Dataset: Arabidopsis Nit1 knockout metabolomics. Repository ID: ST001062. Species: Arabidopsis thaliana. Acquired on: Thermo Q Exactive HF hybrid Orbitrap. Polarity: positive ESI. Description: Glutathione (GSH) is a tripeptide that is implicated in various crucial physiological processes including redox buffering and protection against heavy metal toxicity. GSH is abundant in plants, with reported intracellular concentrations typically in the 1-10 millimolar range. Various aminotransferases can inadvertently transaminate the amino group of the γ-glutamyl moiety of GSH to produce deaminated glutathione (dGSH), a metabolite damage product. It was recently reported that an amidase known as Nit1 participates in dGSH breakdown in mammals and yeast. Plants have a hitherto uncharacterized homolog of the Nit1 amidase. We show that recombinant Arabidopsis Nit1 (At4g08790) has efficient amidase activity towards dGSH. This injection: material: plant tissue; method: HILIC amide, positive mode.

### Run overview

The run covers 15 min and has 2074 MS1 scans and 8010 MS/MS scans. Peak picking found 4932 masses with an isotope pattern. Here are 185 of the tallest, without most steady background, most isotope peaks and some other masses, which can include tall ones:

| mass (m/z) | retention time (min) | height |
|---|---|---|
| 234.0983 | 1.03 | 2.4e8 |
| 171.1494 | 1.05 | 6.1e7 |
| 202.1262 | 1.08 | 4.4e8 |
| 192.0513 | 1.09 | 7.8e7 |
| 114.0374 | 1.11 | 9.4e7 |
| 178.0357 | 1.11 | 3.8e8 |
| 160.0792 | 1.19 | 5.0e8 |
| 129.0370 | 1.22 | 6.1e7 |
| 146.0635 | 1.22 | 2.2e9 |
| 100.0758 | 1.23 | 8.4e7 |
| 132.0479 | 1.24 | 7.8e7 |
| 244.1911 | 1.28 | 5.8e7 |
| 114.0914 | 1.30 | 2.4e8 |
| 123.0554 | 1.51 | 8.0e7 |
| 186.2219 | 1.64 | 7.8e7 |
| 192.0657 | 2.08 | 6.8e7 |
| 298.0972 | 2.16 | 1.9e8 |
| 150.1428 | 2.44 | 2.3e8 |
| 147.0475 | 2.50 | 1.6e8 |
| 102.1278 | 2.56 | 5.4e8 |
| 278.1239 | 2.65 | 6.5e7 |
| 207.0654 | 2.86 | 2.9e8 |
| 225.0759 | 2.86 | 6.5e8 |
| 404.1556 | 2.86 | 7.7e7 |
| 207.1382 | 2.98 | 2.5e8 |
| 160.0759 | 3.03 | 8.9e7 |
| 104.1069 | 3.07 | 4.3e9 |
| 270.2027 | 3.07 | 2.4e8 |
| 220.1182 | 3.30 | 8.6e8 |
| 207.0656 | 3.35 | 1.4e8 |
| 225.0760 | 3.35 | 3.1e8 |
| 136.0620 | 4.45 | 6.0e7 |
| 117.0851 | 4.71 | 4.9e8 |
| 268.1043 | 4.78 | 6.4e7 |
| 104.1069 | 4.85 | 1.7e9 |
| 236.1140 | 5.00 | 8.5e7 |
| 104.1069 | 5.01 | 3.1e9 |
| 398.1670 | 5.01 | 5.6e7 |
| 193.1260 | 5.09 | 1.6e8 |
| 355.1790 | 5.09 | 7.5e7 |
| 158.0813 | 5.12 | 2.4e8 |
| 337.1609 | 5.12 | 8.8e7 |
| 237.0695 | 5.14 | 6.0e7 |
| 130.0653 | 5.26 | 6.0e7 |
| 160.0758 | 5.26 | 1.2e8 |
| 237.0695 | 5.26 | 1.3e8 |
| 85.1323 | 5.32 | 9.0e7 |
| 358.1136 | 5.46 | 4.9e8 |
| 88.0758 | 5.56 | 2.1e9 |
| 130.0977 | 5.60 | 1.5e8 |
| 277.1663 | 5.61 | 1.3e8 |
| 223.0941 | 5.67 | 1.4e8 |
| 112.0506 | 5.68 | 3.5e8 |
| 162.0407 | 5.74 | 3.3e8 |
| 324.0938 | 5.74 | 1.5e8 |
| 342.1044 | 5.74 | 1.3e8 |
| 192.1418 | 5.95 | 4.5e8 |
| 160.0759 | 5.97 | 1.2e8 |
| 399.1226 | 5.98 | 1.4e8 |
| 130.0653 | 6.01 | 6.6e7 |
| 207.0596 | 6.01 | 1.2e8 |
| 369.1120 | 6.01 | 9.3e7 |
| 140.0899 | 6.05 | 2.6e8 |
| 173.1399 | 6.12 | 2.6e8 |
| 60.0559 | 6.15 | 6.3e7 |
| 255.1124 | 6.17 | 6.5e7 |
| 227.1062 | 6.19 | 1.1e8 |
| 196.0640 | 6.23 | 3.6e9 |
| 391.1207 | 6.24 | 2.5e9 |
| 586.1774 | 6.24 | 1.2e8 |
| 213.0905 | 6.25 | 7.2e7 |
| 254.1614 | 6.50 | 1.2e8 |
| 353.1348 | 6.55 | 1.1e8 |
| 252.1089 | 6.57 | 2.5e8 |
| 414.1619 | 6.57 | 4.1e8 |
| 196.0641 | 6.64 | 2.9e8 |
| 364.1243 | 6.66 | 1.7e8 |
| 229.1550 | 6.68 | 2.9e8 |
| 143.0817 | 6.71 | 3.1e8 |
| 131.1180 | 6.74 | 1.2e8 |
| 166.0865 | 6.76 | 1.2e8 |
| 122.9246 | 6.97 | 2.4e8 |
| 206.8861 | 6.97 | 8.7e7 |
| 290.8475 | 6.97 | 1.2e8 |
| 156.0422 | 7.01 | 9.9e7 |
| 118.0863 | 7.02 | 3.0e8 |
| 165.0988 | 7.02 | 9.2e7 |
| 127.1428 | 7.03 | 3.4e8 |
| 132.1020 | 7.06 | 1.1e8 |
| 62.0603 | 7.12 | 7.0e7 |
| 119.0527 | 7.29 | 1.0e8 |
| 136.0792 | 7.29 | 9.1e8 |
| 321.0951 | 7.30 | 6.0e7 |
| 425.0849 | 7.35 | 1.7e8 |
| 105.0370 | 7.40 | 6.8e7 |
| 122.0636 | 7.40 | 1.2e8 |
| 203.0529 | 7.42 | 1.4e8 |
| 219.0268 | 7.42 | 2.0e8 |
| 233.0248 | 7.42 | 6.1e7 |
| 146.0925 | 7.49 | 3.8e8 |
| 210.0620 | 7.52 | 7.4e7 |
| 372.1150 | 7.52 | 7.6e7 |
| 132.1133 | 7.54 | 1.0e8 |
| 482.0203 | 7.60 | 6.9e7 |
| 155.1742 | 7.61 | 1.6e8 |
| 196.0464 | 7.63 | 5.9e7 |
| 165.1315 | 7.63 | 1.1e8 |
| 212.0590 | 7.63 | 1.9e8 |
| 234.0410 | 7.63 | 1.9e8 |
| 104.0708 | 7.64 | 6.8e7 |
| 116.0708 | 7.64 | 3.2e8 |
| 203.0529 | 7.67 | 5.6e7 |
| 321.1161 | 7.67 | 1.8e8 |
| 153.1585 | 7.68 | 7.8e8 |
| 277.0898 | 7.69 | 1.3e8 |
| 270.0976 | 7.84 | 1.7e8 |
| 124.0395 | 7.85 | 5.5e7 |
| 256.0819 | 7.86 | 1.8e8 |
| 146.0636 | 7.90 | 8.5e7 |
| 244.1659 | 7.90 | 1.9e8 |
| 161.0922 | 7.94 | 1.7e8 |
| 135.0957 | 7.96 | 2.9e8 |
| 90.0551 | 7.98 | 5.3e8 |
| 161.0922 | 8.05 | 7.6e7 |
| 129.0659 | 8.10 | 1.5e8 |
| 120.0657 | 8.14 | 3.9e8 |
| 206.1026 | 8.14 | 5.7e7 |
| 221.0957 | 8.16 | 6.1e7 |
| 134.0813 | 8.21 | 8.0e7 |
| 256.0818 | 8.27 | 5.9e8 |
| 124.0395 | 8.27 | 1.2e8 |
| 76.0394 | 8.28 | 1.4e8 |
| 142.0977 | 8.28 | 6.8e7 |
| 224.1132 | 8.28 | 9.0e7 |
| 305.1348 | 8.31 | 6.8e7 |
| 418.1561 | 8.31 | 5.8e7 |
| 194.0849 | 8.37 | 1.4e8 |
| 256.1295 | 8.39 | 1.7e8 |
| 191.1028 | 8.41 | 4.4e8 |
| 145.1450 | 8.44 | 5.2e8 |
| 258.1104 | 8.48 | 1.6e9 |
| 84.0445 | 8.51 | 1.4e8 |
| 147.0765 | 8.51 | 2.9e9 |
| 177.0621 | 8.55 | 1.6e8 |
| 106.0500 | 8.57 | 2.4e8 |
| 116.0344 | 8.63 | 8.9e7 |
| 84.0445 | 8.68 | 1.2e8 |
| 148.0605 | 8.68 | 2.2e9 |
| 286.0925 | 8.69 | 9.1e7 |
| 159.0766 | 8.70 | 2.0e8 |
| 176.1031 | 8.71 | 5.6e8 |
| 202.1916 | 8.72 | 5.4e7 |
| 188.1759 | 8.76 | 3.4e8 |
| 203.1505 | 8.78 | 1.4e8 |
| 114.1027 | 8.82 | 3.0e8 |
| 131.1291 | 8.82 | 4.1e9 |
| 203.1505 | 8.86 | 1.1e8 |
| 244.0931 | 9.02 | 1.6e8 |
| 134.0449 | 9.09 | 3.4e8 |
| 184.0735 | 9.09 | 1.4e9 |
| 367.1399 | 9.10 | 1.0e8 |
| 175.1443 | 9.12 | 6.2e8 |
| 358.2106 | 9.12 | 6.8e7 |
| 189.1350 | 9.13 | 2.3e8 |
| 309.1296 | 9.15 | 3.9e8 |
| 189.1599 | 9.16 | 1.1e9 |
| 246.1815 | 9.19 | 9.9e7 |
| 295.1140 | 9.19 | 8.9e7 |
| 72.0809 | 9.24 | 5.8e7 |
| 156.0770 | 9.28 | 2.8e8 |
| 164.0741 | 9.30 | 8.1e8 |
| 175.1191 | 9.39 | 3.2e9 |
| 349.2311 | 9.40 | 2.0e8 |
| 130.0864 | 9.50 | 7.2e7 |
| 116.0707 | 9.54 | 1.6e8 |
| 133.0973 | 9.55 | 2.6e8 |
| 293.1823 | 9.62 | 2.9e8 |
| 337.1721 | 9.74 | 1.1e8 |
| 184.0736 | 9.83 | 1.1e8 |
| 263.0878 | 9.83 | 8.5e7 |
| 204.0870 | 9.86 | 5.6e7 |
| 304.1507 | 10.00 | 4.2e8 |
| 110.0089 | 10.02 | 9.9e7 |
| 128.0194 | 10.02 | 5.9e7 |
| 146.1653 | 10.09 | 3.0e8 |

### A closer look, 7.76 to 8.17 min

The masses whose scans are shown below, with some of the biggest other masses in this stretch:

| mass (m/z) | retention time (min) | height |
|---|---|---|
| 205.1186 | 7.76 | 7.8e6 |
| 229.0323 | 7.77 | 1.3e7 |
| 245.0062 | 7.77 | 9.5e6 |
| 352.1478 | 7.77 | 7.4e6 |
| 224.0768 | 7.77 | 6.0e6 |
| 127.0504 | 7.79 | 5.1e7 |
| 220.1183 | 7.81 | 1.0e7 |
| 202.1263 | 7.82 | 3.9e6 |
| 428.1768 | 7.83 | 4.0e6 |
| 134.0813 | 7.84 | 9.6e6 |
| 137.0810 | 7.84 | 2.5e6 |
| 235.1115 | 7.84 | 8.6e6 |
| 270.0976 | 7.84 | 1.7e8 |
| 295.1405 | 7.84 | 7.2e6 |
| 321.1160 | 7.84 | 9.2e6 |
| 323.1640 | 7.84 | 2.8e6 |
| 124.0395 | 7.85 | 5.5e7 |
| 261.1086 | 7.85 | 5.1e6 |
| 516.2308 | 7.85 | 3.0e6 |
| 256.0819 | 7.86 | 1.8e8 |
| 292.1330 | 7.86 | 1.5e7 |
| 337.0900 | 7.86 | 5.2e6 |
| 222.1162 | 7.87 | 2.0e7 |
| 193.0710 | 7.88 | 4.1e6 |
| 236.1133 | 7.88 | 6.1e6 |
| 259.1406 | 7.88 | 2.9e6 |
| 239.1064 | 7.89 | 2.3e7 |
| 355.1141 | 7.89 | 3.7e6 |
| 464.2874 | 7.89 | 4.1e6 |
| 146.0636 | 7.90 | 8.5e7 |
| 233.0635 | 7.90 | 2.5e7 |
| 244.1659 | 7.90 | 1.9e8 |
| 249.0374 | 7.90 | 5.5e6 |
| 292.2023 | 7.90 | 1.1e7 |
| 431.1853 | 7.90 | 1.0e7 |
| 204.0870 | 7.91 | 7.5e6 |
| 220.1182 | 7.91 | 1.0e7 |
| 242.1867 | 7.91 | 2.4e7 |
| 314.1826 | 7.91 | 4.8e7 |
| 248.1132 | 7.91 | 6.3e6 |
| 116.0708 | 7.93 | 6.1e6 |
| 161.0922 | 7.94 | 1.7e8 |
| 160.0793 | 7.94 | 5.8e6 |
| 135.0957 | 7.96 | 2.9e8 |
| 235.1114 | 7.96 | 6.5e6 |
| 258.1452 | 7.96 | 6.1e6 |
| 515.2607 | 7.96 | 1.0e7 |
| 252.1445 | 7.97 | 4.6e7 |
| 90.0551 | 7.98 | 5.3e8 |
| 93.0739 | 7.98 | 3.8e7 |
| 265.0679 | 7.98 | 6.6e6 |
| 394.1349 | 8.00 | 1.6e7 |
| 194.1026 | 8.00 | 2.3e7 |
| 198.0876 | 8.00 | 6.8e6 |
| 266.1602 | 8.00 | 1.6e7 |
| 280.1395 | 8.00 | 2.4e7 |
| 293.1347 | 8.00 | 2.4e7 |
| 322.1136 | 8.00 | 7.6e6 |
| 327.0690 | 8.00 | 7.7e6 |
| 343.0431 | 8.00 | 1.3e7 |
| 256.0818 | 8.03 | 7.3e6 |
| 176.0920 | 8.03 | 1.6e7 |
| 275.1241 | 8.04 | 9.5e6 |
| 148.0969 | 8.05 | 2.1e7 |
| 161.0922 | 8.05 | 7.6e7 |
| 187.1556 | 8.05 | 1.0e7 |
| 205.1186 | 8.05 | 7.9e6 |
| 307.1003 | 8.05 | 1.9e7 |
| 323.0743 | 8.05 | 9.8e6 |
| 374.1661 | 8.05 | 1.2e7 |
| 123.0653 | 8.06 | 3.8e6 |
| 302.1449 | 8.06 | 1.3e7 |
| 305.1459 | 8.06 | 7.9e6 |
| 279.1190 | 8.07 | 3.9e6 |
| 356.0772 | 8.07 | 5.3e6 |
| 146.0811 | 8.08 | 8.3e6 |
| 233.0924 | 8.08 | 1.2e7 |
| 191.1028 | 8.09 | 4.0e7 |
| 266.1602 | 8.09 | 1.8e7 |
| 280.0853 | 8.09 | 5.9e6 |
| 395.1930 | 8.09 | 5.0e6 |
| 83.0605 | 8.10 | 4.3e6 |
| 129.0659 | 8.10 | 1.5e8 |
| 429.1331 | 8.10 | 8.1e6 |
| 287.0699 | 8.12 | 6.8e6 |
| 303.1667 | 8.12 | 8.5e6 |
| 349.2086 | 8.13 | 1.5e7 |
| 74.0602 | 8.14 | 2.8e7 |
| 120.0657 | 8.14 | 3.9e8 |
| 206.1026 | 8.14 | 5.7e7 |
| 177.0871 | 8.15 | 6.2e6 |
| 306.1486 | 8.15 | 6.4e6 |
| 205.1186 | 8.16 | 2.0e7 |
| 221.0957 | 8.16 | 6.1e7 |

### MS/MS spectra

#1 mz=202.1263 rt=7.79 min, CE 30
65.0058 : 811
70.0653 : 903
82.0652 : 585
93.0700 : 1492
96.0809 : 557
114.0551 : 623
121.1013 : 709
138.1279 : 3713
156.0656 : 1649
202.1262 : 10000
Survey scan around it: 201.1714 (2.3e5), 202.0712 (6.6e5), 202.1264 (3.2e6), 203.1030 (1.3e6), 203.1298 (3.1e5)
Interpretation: [M+H]+ of C10H19NOS, probably 9-methanesulfinylnonanenitrile, C[S+]([O-])CCCCCCCCC#N. (p = 0.74). Likely class: Sulfoxides.
Peaks:
65.0058 CH5OS+
70.0653 C4H8N+ (*CCCC#N)
82.0652 C5H8N+ (*CCCCC#N)
93.0700 C7H9+
96.0809 C6H10N+ (*CCCCCC#N)
121.1013 C9H13+
138.1279 C9H16N+ (*CCCCCCCCC#N)
202.1262 C10H20NOS+ (precursor)
Structure candidates for C10H19NOS [M+H]+, most likely first:
9-methanesulfinylnonanenitrile, C[S+]([O-])CCCCCCCCC#N (0.74)
other (0.26)

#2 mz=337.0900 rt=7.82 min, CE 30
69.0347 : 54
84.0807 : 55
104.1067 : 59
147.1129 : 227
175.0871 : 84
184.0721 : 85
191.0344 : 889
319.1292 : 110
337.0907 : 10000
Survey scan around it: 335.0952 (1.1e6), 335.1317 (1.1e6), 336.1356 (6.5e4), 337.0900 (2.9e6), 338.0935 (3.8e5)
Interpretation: Composition C11H22KO9+; not identified further. Another ion of the same compound would help confirm this.

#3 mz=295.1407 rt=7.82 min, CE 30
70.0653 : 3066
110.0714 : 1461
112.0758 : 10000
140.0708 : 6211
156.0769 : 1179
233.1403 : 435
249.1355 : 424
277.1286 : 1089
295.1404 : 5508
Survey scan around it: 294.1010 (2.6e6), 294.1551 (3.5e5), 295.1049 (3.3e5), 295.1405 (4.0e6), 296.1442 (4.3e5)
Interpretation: C13H19N4O4+; most likely C13H18N4O4 as [M+H]+. No structure assigned. (p = 1.00). Likely class: Carboxylic acids and derivatives.
Peaks:
70.0653 C4H8N+
110.0714 C5H8N3+
112.0758 C6H10NO+
140.0708 C7H10NO2+
156.0769 C6H10N3O2+
233.1403 C12H17N4O+
249.1355 C12H17N4O2+
295.1404 C13H19N4O4+ (precursor)
Structure candidates for C13H18N4O4 [M+H]+, most likely first:
CC(=O)N1CCCC1C(=O)NC(Cc1cnc[nH]1)C(=O)O (in silico) (0.22)
other (0.78)

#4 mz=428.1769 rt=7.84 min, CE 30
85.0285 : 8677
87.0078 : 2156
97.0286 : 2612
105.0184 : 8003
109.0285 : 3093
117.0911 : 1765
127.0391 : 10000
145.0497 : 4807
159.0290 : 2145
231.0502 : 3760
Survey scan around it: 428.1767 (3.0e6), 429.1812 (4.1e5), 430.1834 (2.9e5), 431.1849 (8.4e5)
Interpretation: C16H30NO12+; most likely C16H26O12 as [M+NH4]+. No structure assigned. (p = 0.99).
Peaks:
85.0285 C4H5O2+
87.0078 C3H3O3+
97.0286 C5H5O2+
105.0184 C3H5O4+
109.0285 C6H5O2+
117.0911 C6H13O2+
127.0391 C6H7O3+
145.0497 C6H9O4+
159.0290 C6H7O5+
231.0502 C9H11O7+

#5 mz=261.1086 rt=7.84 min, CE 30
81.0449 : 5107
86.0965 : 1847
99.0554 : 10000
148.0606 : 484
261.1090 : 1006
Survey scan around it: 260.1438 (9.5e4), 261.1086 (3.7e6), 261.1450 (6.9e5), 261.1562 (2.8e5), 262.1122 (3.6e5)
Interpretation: C10H17N2O6+; most likely C10H16N2O6 as [M+H]+. No structure assigned. (p = 1.00). Likely class: Organooxygen compounds.
Peaks:
81.0449 C4H5N2+
86.0965 C5H12N+
99.0554 C4H7N2O+
148.0606 C5H10NO4+
261.1090 C10H17N2O6+ (precursor)
Structure candidates for C10H16N2O6 [M+H]+, most likely first:
OCC1OC(OCc2cnc[nH]2)C(O)C(O)C1O (in silico) (0.20)
other (0.80)

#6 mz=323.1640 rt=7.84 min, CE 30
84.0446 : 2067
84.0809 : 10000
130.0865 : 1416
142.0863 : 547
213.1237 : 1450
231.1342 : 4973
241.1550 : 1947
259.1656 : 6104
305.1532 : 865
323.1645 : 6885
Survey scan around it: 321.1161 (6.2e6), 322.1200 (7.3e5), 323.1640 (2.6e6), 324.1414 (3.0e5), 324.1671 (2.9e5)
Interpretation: Ion formula probably C13H27N2O5S+. (p = 0.81). Likely class: Carboxylic acids and derivatives.
Peaks:
84.0446 C4H6NO+
84.0809 C5H10N+
130.0865 C6H12NO2+
142.0863 C7H12NO2+
213.1237 C10H17N2O3+
231.1342 C10H19N2O4+
241.1550 C12H21N2O3+
259.1656 C12H23N2O4+
305.1532 C13H25N2O4S+
323.1645 C13H27N2O5S+ (precursor)

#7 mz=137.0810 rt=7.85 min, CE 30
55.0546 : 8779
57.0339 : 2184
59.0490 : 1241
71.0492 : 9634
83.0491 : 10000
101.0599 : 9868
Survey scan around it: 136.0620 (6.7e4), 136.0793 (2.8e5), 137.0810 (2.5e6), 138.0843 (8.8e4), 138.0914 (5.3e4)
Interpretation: C5H13O4+; most likely C5H12O4 as [M+H]+. No structure assigned. (p = 1.00). Likely class: Organooxygen compounds.
Peaks:
55.0546 C4H7+
57.0339 C3H5O+
59.0490 C3H7O+
71.0492 C4H7O+
83.0491 C5H7O+
101.0599 C5H9O2+
Structure candidates for C5H12O4 [M+H]+, most likely first:
Pentaerythritol, OCC(CO)(CO)CO (0.44)
2-Methylerythritol, CC(O)(CO)C(O)CO (0.08)
3-(hydroxymethyl)butane-1,2,4-triol, OCC(O)C(CO)CO (0.07)
5-Deoxyribitol, CC(O)C(O)C(O)CO (0.05)
2-Deoxy-erythro-pentitol, OCCC(O)C(O)CO (0.04)
other (0.32)

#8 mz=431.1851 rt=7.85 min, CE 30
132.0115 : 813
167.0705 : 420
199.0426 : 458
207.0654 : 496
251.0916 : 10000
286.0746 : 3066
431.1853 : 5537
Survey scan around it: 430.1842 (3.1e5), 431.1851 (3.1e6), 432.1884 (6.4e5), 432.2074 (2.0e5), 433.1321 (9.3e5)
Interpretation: Formula candidates: C19H31N2O7S+, score 0.69. If C19H31N2O7S+: fragments: 286.0746 C12H16NO5S+, 251.0916 C13H15O5+, 207.0654 C11H11O4+, 199.0426 C9H11O3S+, 167.0705 C9H11O3+, 132.0115 C4H6NO2S+.

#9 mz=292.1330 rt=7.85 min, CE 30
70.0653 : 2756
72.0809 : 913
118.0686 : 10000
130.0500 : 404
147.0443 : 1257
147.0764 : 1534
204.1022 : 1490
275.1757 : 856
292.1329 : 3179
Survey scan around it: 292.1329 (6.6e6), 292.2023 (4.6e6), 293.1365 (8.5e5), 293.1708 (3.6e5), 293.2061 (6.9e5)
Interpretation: C11H22N3O4S+; most likely C11H21N3O4S as [M+H]+. No structure assigned. (p = 0.99). Likely class: Carboxylic acids and derivatives.
Peaks:
70.0653 C4H8N+
72.0809 C4H10N+
118.0686 C5H12NS+
130.0500 C5H8NO3+
147.0443 C9H7O2+
147.0764 C5H11N2O3+
292.1329 C11H22N3O4S+ (precursor)
Structure candidates for C11H21N3O4S [M+H]+, most likely first:
CNC(CCSC)C(=O)NC(CCC(N)=O)C(=O)O (in silico) (0.22)
other (0.78)

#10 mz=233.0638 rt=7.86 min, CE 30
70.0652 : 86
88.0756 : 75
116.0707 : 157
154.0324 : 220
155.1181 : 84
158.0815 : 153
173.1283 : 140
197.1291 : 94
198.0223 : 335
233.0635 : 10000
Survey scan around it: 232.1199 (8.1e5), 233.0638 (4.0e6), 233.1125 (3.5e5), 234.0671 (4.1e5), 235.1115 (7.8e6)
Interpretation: Small ions: 70.0652 C4H8N+.

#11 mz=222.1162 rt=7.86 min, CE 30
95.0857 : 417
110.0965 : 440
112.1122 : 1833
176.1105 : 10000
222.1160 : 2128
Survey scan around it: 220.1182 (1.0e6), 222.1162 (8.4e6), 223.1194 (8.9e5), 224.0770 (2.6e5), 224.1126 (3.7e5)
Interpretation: C9H20NO3S+; most likely C9H19NO3S as [M+H]+. No structure assigned. (p = 1.00). Likely class: Carboxylic acids and derivatives.
Peaks:
95.0857 C7H11+
110.0965 C7H12N+
112.1122 C7H14N+
176.1105 C8H18NOS+
222.1160 C9H20NO3S+ (precursor)
Structure candidates for C9H19NO3S [M+H]+, most likely first:
CS(=O)CCCCCCC(N)C(=O)O (in silico) (0.10)
N-hydroxytetrahomomethionine, CSCCCCCCC(NO)C(=O)O (0.04)
other (0.86)

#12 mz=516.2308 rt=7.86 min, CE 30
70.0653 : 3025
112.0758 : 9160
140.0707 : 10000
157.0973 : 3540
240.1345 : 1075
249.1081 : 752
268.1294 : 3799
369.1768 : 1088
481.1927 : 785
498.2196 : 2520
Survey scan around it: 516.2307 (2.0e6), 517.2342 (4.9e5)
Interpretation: C21H34N5O10+; most likely C21H33N5O10 as [M+H]+. No structure assigned. (p = 1.00). Likely class: Polypeptides.
Peaks:
70.0653 C4H8N+
112.0758 C6H10NO+
140.0707 C7H10NO2+
157.0973 C7H13N2O2+
240.1345 C11H18N3O3+
249.1081 C9H17N2O6+
268.1294 C12H18N3O4+
481.1927 C21H29N4O9+
498.2196 C21H32N5O9+
Structure candidates for C21H33N5O10 [M+H]+, most likely first:
CC(=O)N1CCCC1C(=O)NC(CCC(N)=O)C(=O)NC(C(=O)NC(CCC(=O)O)C(=O)O)C(C)O (in silico) (0.19)
other (0.81)

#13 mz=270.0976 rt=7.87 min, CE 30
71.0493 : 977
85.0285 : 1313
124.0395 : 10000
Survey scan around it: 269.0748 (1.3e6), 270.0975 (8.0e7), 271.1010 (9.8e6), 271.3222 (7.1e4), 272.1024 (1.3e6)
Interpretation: Composition C12H16NO6+; not identified further. (p = 0.99).
Peaks:
71.0493 C4H7O+
85.0285 C4H5O2+
124.0395 C6H6NO2+
Structure candidates for C12H15NO6 [M+H]+, most likely first:
CC1OC([n+]2cccc(C(=O)[O-])c2)C(O)C(O)C1O (in silico) (0.14)
CC1OC(OC(=O)c2cccnc2)C(O)C(O)C1O (0.07)
other (0.79)

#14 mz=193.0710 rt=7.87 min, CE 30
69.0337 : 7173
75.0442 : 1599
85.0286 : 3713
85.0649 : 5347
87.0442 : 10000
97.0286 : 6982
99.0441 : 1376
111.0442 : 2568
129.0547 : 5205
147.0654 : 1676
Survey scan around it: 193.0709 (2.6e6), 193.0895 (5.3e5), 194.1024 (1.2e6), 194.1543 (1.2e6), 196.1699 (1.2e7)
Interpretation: Level 3: related to the [M+H]+ ion of Glucono-1,5-lactone, O=C1OC(CO)C(O)C(O)C1O, with +CH2 (+14.0157 Da). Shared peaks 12, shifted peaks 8. Formula C7H12O6, [M+H]+. The link is tentative.
Peaks:
69.0337 C4H5O+
75.0442 C3H7O2+
85.0286 C4H5O2+
85.0649 C5H9O+
87.0442 C4H7O2+
97.0286 C5H5O2+
99.0441 C5H7O2+
111.0442 C6H7O2+
129.0547 C6H9O3+
147.0654 C6H11O4+

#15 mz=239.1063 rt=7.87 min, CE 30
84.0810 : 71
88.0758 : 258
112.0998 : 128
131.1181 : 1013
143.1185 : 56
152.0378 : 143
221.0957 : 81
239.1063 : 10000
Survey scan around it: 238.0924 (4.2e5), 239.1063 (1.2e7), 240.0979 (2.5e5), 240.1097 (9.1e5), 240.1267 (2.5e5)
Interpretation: Tentative: 4-(2-Hydroxyethyl)-1-piperazineethanesulfonic acid (C8H18N2O4S, [M+H]+), C(CN1CC[NH+](CCO)CC1)S(=O)(=O)[O-], or a close isomer. Class: Diazinanes.
Peaks:
84.0810 C5H10N+
88.0758 C4H10NO+
131.1181 C6H15N2O+
143.1185 C7H15N2O+
152.0378 C4H10NO3S+
221.0957 C8H17N2O3S+
239.1063 C8H19N2O4S+ (precursor)

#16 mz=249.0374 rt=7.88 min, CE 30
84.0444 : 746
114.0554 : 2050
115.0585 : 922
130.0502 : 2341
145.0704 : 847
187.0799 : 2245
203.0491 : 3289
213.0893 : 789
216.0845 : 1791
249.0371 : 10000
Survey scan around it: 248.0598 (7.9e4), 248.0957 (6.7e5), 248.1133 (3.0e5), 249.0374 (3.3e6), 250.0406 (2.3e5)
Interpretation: Composition C7H14KO7+; not identified further. Another ion of the same compound would help confirm this. Much of the strong signal is not assigned to this ion.

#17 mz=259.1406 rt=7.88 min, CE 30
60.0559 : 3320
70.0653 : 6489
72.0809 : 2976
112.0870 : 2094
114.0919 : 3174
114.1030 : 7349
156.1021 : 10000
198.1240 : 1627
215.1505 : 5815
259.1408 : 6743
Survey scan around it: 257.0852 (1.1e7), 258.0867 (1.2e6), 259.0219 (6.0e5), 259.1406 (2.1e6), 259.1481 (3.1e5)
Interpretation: C10H19N4O4+; most likely C10H18N4O4 as [M+H]+. No structure assigned. (p = 0.99). Likely class: Carboxylic acids and derivatives.
Peaks:
70.0653 C4H8N+
72.0809 C4H10N+
112.0870 C5H10N3+
114.0919 C6H12NO+
114.1030 C5H12N3+
156.1021 C8H14NO2+
198.1240 C9H16N3O2+
215.1505 C9H19N4O2+
259.1408 C10H19N4O4+ (precursor)

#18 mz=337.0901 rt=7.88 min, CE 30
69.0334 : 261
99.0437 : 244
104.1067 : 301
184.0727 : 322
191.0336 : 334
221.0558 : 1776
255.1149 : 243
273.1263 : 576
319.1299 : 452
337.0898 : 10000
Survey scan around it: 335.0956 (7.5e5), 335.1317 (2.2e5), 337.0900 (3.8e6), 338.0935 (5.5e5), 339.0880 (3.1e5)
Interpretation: Small ions: 104.1067 C5H14NO+, 99.0437 C5H7O2+, 69.0334 C4H5O+.

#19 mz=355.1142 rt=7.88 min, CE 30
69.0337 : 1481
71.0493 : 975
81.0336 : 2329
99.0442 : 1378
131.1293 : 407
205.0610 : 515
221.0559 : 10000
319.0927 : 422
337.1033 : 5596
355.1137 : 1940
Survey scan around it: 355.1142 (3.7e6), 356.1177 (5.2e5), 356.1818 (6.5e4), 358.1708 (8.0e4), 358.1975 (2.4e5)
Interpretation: C15H19N2O8+; most likely C15H18N2O8 as [M+H]+. No structure assigned. (p = 0.97).
Peaks:
69.0337 C4H5O+
71.0493 C4H7O+
81.0336 C5H5O+
99.0442 C5H7O2+
205.0610 C10H9N2O3+
221.0559 C10H9N2O4+
319.0927 C15H15N2O6+
337.1033 C15H17N2O7+
355.1137 C15H19N2O8+ (precursor)

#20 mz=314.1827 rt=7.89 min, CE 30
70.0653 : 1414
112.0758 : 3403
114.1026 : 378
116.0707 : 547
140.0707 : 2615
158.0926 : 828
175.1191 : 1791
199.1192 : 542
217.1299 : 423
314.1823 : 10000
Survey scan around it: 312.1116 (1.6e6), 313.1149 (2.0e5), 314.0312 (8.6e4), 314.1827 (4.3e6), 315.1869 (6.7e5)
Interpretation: C13H24N5O4+; most likely C13H23N5O4 as [M+H]+. No structure assigned. (p = 0.99).
Peaks:
70.0653 C4H8N+
112.0758 C6H10NO+
114.1026 C5H12N3+
116.0707 C5H10NO2+
140.0707 C7H10NO2+
158.0926 C6H12N3O2+
175.1191 C6H15N4O2+
199.1192 C8H15N4O2+
217.1299 C8H17N4O3+
314.1823 C13H24N5O4+ (precursor)

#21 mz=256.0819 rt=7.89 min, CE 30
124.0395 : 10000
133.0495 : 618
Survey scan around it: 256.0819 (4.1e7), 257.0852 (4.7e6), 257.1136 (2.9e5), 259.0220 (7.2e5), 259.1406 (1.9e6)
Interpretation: [M]+ of C11H14NO6, probably ribosylnicotinic acid, O=C([O-])c1ccc[n+](C2OC(CO)C(O)C2O)c1. (p = 0.83).
Peaks:
124.0395 C6H6NO2+ (*[n+]1cccc(C(=O)[O-])c1)
133.0495 C5H9O4+ (*C1OC(CO)C(O)C1O)
Structure candidates for C11H13NO6 [M]+, most likely first:
ribosylnicotinic acid, O=C([O-])c1ccc[n+](C2OC(CO)C(O)C2O)c1 (0.83)
other (0.17)

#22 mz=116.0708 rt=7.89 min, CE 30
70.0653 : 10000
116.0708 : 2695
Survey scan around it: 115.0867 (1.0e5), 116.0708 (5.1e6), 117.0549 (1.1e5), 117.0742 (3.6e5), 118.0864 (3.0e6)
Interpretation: Best structure, with high confidence: Proline, O=C(O)C1CCCN1 (C5H9NO2, [M+H]+). (p = 0.90). Likely class: Carboxylic acids and derivatives. A better scan would help confirm this.
Peaks:
70.0653 C4H8N+ pyrrolinium (proline/pyrrolidine immonium)
116.0708 C5H10NO2+ (precursor)
Structure candidates for C5H9NO2 [M+H]+, most likely first:
Proline, O=C(O)C1CCCN1 (0.90)
other (0.10)

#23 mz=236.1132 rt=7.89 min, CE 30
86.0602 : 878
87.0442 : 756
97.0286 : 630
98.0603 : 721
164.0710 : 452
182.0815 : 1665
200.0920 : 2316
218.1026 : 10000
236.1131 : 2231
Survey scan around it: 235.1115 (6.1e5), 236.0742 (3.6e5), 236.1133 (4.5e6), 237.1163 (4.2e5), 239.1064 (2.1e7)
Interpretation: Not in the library, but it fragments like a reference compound (CC(CO)NC(C=O)C(O)C(O)C(O)CO) offset by -2.0157 = -H2. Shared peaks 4, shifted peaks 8. Ion C9H18NO6+, neutral C9H17NO6. Probably two fewer hydrogens (one more ring or double bond); the site is not known. The formula is firmer than the structure.
Peaks:
86.0602 C4H8NO+
97.0286 C5H5O2+
98.0603 C5H8NO+
164.0710 C9H10NO2+
182.0815 C9H12NO3+
200.0920 C9H14NO4+
218.1026 C9H16NO5+
236.1131 C9H18NO6+ (precursor)

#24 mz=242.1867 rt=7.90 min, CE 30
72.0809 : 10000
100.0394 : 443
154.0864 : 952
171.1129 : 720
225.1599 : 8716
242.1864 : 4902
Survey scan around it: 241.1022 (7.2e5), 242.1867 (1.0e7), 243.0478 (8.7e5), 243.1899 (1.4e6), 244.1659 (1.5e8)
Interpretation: C12H24N3O2+; most likely C12H23N3O2 as [M+H]+. No structure assigned. (p = 0.90).
Peaks:
72.0809 C4H10N+
100.0394 C4H6NO2+
154.0864 C8H12NO2+
171.1129 C8H15N2O2+
225.1599 C12H21N2O2+
242.1864 C12H24N3O2+ (precursor)

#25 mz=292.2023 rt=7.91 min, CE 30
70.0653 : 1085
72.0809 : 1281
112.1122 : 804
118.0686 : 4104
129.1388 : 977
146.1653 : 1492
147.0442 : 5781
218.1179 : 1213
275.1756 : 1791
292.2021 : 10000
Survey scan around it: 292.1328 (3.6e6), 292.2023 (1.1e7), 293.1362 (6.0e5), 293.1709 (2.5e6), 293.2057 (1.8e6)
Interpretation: Tentatively p-Coumaroyl spermidine, NCCCNCCCCNC(=O)C=Cc1ccc(O)cc1 (C16H25N3O2, [M+H]+). (p = 0.53).
Peaks:
70.0653 C4H8N+
72.0809 C4H10N+
112.1122 C7H14N+
129.1388 C7H17N2+
146.1653 C7H20N3+
147.0442 C9H7O2+
218.1179 C13H16NO2+
275.1756 C16H23N2O2+
292.2021 C16H26N3O2+ (precursor)
Structure candidates for C16H25N3O2 [M+H]+, most likely first:
p-Coumaroyl spermidine, NCCCNCCCCNC(=O)C=Cc1ccc(O)cc1 (0.53)
NCCCCNCCCNC(=O)C=Cc1ccc(O)cc1 (in silico) (0.04)
other (0.43)

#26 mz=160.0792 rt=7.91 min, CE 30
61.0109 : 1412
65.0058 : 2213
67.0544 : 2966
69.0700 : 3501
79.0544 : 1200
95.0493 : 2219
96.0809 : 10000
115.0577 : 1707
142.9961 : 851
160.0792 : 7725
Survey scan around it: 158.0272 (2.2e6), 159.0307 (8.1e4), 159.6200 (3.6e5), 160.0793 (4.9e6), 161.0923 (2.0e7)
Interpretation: Tentatively 6-methylsulfinylhexanenitrile, C[S+]([O-])CCCCCC#N or a related isomer (C7H13NOS, [M+H]+). (p = 0.51).
Peaks:
61.0109 C2H5S+
65.0058 CH5OS+
67.0544 C5H7+
69.0700 C5H9+
79.0544 C6H7+
95.0493 C6H7O+
96.0809 C6H10N+
115.0577 C6H11S+
160.0792 C7H14NOS+ (precursor)
Structure candidates for C7H13NOS [M+H]+, most likely first:
6-methylsulfinylhexanenitrile, C[S+]([O-])CCCCCC#N (0.31)
6-(methylthio)hexanenitrile oxide, CSCCCCCC#[N+][O-] (0.07)
other (0.62)

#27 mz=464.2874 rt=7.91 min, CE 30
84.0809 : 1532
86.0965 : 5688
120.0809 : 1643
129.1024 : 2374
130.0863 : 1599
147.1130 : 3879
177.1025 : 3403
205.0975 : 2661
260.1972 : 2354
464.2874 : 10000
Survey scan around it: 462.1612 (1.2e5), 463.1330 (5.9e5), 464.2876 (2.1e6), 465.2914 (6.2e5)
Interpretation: C23H38N5O5+; most likely C23H37N5O5 as [M+H]+. No structure assigned. (p = 1.00).
Peaks:
84.0809 C5H10N+
86.0965 C5H12N+
120.0809 C8H10N+
129.1024 C6H13N2O+
130.0863 C6H12NO2+
147.1130 C6H15N2O2+
177.1025 C10H13N2O+
205.0975 C11H13N2O2+
260.1972 C12H26N3O3+
464.2874 C23H38N5O5+ (precursor)
Structure candidates for C23H37N5O5 [M+H]+, most likely first:
CC(C)CC(NC(=O)C(Cc1ccccc1)NC(=O)CN)C(=O)NC(CCCCN)C(=O)O (in silico) (0.19)
other (0.81)

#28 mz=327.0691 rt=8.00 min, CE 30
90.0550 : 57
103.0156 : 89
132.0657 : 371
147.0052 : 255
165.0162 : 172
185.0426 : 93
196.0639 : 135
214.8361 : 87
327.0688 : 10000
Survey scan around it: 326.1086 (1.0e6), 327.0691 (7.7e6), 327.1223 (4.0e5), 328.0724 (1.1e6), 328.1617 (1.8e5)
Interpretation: C12H16NaO9+; most likely C12H16O9 as [M+Na]+. No structure assigned.

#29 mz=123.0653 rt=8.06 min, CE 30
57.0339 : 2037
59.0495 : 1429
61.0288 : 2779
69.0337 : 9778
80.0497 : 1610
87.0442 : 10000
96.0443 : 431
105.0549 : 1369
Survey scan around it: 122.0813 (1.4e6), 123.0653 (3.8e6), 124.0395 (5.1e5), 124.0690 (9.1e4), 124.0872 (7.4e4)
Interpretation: Neutral formula C4H10O4 ([M+H]+); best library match Erythritol, SMILES OCC(O)C(O)CO. Regioisomers cannot be ruled out by MS2.
Peaks:
57.0339 C3H5O+
59.0495 C3H7O+
61.0288 C2H5O2+
69.0337 C4H5O+
87.0442 C4H7O2+
105.0549 C4H9O3+

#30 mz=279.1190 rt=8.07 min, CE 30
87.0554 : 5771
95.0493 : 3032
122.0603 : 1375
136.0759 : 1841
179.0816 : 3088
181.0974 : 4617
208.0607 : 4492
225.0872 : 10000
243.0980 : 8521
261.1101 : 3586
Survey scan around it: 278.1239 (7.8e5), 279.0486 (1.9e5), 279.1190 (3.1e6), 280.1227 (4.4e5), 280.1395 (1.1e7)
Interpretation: C10H19N2O7+; most likely C10H18N2O7 as [M+H]+. No structure assigned. (p = 0.99). Likely class: Carboxylic acids and derivatives.
Peaks:
87.0554 C3H7N2O+
95.0493 C6H7O+
122.0603 C7H8NO+
136.0759 C8H10NO+
179.0816 C9H11N2O2+
181.0974 C9H13N2O2+
208.0607 C10H10NO4+
225.0872 C10H13N2O4+
243.0980 C10H15N2O5+

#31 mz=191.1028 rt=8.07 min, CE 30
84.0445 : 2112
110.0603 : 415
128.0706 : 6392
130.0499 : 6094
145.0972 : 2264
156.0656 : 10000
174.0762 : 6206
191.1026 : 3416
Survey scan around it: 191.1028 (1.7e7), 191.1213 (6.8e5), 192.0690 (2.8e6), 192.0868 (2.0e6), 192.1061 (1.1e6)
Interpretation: Tentatively 5-amino-2-(2-hydroxyethylamino)-5-oxopentanoic acid, NC(=O)CCC(NCCO)C(=O)O (C7H14N2O4, [M+H]+). (p = 0.56). Likely class: Carboxylic acids and derivatives.
Peaks:
84.0445 C4H6NO+
110.0603 C6H8NO+
128.0706 C6H10NO2+
130.0499 C5H8NO3+
145.0972 C6H13N2O2+
156.0656 C7H10NO3+
174.0762 C7H12NO4+
191.1026 C7H15N2O4+ (precursor)
Structure candidates for C7H14N2O4 [M+H]+, most likely first:
5-amino-2-(2-hydroxyethylamino)-5-oxopentanoic acid, NC(=O)CCC(NCCO)C(=O)O (0.56)
other (0.44)

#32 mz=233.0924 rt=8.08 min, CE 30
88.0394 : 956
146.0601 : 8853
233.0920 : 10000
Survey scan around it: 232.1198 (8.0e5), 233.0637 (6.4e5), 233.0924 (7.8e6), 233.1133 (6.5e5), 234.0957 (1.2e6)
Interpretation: Composition C12H13N2O3+; not identified further. (p = 0.98).
Peaks:
88.0394 C3H6NO2+
146.0601 C9H8NO+
233.0920 C12H13N2O3+ (precursor)
Structure candidates for C12H12N2O3 [M+H]+, most likely first:
2-amino-3-(4-oxoquinolin-1-yl)propanoic acid, NC(Cn1ccc(=O)c2ccccc21)C(=O)O (0.18)
2-amino-3-quinolin-2-yloxypropanoic acid, NC(COc1ccc2ccccc2n1)C(=O)O (0.03)
other (0.79)

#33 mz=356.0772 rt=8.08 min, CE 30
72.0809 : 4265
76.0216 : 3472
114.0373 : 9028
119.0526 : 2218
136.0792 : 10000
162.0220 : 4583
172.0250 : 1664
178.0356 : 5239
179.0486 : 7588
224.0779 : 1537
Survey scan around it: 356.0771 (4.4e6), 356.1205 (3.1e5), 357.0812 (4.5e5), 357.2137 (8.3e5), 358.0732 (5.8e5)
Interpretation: C11H22N3O4S3+; most likely C11H21N3O4S3 as [M+H]+. No structure assigned. (p = 0.99). Likely class: Carboxylic acids and derivatives.
Peaks:
72.0809 C4H10N+
76.0216 C2H6NS+
114.0373 C5H8NS+
119.0526 C5H11OS+
136.0792 C5H14NOS+
162.0220 C5H8NO3S+
172.0250 C7H10NS2+
178.0356 C6H12NOS2+
179.0486 C5H11N2O3S+
224.0779 C8H18NO2S2+
Structure candidates for C11H21N3O4S3 [M+H]+, most likely first:
Sulforaphane-cysteine-glycine, C[S+]([O-])CCCCN=C(S)SCC(N)C(=O)NCC(=O)O (0.44)
other (0.56)

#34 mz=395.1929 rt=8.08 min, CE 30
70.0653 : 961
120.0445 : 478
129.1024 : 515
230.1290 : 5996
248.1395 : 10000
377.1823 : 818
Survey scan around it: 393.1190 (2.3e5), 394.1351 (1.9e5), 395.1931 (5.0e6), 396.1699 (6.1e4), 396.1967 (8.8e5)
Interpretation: C18H27N4O6+; most likely C18H26N4O6 as [M+H]+. No structure assigned. (p = 0.98). Likely class: Carboxylic acids and derivatives.
Peaks:
70.0653 C4H8N+
120.0445 C7H6NO+
129.1024 C6H13N2O+
230.1290 C13H16N3O+
248.1395 C13H18N3O2+
377.1823 C18H25N4O5+

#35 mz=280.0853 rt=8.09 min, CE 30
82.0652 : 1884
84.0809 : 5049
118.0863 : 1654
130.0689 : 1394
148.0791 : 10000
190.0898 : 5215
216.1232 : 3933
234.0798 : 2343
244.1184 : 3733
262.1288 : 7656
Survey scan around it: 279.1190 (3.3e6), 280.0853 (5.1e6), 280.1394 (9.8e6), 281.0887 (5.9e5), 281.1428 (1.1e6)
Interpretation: C10H18NO6S+; most likely C10H17NO6S as [M+H]+. No structure assigned. (p = 0.97). Likely class: Carboxylic acids and derivatives.
Peaks:
82.0652 C5H8N+
84.0809 C5H10N+
118.0863 C5H12NO2+
130.0689 C6H12NS+
148.0791 C6H14NOS+
190.0898 C8H16NO2S+
216.1232 C10H18NO4+
234.0798 C9H16NO4S+

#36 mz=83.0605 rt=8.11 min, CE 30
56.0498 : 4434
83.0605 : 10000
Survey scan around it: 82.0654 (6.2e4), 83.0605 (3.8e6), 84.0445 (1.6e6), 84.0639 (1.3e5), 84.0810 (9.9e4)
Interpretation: Tentatively Fomepizole, Cc1cn[nH]c1 or a related isomer (C4H6N2, [M+H]+). (p = 0.50).
Peaks:
56.0498 C3H6N+
83.0605 C4H7N2+ (precursor)
Structure candidates for C4H6N2 [M+H]+, most likely first:
Fomepizole, Cc1cn[nH]c1 (0.40)
4-methylimidazole, Cc1cnc[nH]1 (0.05)
other (0.55)

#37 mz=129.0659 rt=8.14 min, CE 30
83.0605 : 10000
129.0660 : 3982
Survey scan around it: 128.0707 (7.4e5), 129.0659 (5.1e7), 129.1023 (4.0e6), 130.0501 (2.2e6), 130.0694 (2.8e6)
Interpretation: C5H9N2O2+; most likely C5H8N2O2 as [M+H]+. No structure assigned. (p = 0.97). Likely class: Carboxylic acids and derivatives.
Peaks:
83.0605 C4H7N2+
129.0660 C5H9N2O2+ (precursor)
Structure candidates for C5H8N2O2 [M+H]+, most likely first:
3-methyl-4,5-dihydro-1H-pyrazole-5-carboxylic acid, CC1=NNC(C(=O)O)C1 (0.07)
1,2,5,6-tetrahydropyrimidine-6-carboxylic acid, O=C(O)C1CC=NCN1 (0.05)
1,4,5,6-tetrahydropyridazine-6-carboxylic acid, O=C(O)C1CCC=NN1 (0.04)
2-methyl-4,5-dihydro-1H-imidazole-5-carboxylic acid, CC1=NCC(C(=O)O)N1 (0.03)
other (0.81)

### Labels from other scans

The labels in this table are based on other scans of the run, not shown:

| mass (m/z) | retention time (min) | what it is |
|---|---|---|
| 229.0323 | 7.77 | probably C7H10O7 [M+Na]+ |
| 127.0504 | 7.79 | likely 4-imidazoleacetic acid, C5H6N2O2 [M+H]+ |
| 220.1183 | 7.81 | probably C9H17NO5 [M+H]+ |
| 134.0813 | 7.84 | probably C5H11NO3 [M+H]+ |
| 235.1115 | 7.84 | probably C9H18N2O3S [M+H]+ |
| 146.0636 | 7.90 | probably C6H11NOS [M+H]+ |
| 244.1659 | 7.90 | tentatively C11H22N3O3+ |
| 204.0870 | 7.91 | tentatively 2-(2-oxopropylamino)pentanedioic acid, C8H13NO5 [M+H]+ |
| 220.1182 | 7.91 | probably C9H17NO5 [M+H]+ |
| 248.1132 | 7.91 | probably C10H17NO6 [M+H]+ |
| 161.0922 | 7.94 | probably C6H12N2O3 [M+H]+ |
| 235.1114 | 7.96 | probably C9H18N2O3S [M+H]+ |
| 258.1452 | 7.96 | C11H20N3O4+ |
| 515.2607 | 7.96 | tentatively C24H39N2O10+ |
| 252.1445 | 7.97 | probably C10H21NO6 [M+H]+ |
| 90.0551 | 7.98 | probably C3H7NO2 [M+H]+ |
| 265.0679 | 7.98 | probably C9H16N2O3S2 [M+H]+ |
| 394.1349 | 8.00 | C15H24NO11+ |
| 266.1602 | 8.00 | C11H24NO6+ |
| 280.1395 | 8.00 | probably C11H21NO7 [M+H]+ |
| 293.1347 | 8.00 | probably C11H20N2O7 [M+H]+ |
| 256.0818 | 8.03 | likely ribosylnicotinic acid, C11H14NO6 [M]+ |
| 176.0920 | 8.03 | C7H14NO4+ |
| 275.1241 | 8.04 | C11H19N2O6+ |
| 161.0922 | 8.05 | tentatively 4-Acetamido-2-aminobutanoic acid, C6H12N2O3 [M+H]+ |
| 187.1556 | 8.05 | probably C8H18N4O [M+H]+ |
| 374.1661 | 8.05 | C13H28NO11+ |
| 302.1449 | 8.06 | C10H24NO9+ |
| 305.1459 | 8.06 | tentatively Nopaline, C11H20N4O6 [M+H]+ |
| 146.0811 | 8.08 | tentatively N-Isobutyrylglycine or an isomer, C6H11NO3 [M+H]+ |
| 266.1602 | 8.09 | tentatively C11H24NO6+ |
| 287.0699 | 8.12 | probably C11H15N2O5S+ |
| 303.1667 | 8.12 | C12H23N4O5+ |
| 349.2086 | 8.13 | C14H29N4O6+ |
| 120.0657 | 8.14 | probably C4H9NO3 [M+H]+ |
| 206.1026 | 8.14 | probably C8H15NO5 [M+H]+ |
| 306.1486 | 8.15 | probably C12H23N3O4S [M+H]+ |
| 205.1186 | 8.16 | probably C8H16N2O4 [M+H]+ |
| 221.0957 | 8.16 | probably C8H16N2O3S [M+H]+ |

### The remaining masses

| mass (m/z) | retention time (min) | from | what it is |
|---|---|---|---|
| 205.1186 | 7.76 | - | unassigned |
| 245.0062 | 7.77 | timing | probably [M+K]+ of the molecule that gives 229.0323 (C7H10O7) |
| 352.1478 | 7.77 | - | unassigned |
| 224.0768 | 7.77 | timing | probably [M+NH4]+ of the molecule that gives 229.0323 (C7H10O7) |
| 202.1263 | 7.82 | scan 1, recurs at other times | likely 9-methanesulfinylnonanenitrile, C10H19NOS [M+H]+ (perhaps background, or a peak's tail) |
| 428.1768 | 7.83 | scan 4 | probably C16H26O12 [M+NH4]+ |
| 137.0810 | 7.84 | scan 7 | probably C5H12O4 [M+H]+ |
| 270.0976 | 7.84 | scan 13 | C12H16NO6+ |
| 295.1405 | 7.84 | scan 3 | probably C13H18N4O4 [M+H]+ |
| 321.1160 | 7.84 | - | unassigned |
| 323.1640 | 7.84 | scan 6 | tentatively C13H27N2O5S+ |
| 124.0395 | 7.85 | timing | probably an in-source fragment of the molecule that gives 256.0819 (likely ribosylnicotinic acid) |
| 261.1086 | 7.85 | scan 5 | probably C10H16N2O6 [M+H]+ |
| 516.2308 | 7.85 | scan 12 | probably C21H33N5O10 [M+H]+ |
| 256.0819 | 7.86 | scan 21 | likely ribosylnicotinic acid, C11H14NO6 [M]+ |
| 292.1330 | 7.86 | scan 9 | probably C11H21N3O4S [M+H]+ |
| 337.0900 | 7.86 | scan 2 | probably C11H22KO9+ |
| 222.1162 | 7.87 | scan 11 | probably C9H19NO3S [M+H]+ |
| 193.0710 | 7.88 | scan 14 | probably C7H12O6 [M+H]+ |
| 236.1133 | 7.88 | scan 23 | C9H18NO6+ |
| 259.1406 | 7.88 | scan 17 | probably C10H18N4O4 [M+H]+ |
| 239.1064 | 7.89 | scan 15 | tentatively 4-(2-Hydroxyethyl)-1-piperazineethanesulfonic acid or an isomer, C8H18N2O4S [M+H]+, usually a lab contaminant |
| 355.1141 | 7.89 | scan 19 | probably C15H18N2O8 [M+H]+ |
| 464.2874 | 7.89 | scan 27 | probably C23H37N5O5 [M+H]+ |
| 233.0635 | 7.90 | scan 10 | unassigned |
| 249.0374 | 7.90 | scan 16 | probably C7H14KO7+ (the spectrum may be mixed) |
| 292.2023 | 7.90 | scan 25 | tentatively p-Coumaroyl spermidine, C16H25N3O2 [M+H]+ |
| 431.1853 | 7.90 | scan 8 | unassigned |
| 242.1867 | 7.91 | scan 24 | probably C12H23N3O2 [M+H]+ |
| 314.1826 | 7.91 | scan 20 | probably C13H23N5O4 [M+H]+ |
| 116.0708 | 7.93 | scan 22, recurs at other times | likely Proline, C5H9NO2 [M+H]+ (perhaps background, or a peak's tail) |
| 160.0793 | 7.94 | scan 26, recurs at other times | tentatively 6-methylsulfinylhexanenitrile or an isomer, C7H13NOS [M+H]+ (perhaps background, or a peak's tail) |
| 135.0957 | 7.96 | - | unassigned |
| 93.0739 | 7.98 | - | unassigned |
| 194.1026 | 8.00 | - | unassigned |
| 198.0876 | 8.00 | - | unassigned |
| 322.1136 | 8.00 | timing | probably [M+NH4]+ of the molecule that gives 327.0690 (C12H16O9) |
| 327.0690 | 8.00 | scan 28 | probably C12H16O9 [M+Na]+ |
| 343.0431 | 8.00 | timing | probably [M+K]+ of the molecule that gives 327.0690 (C12H16O9) |
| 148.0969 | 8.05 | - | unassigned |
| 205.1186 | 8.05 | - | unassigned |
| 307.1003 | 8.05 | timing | probably [M+Na]+ of the molecule that gives 302.1449 (C10H20O9) |
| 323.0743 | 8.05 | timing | probably [M+K]+ of the molecule that gives 302.1449 (C10H20O9) |
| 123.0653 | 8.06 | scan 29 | putatively Erythritol, C4H10O4 [M+H]+ |
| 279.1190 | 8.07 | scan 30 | probably C10H18N2O7 [M+H]+ |
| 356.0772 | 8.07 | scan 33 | probably C11H21N3O4S3 [M+H]+ |
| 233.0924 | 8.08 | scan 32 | C12H13N2O3+ |
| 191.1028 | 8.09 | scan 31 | tentatively 5-amino-2-(2-hydroxyethylamino)-5-oxopentanoic acid, C7H14N2O4 [M+H]+ |
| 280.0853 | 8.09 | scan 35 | probably C10H17NO6S [M+H]+ |
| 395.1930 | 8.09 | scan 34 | probably C18H26N4O6 [M+H]+ |
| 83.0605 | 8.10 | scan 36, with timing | tentatively Fomepizole or an isomer, C4H6N2 [M+H]+, though it may just be an in-source fragment of the molecule that gives 129.0659 (C5H8N2O2) |
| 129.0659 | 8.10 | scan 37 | probably C5H8N2O2 [M+H]+ |
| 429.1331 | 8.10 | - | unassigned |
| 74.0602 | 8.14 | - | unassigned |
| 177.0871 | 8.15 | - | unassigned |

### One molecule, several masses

- At 7.77 min, 3 masses probably come from one molecule, C7H10O7: 229.0323 [M+Na]+, 224.0768 [M+NH4]+ and 245.0062 [M+K]+.
- At 7.86 min, 2 masses probably come from one molecule, likely ribosylnicotinic acid (C11H14NO6): 256.0819 [M]+ and 124.0395 fragment.
- At 8.00 min, 3 masses probably come from one molecule, C12H16O9: 327.0690 [M+Na]+, 322.1136 [M+NH4]+ and 343.0431 [M+K]+.
- At 8.06 min, 3 masses probably come from one molecule, C10H20O9: 302.1449 [M+NH4]+, 307.1003 [M+Na]+ and 323.0743 [M+K]+.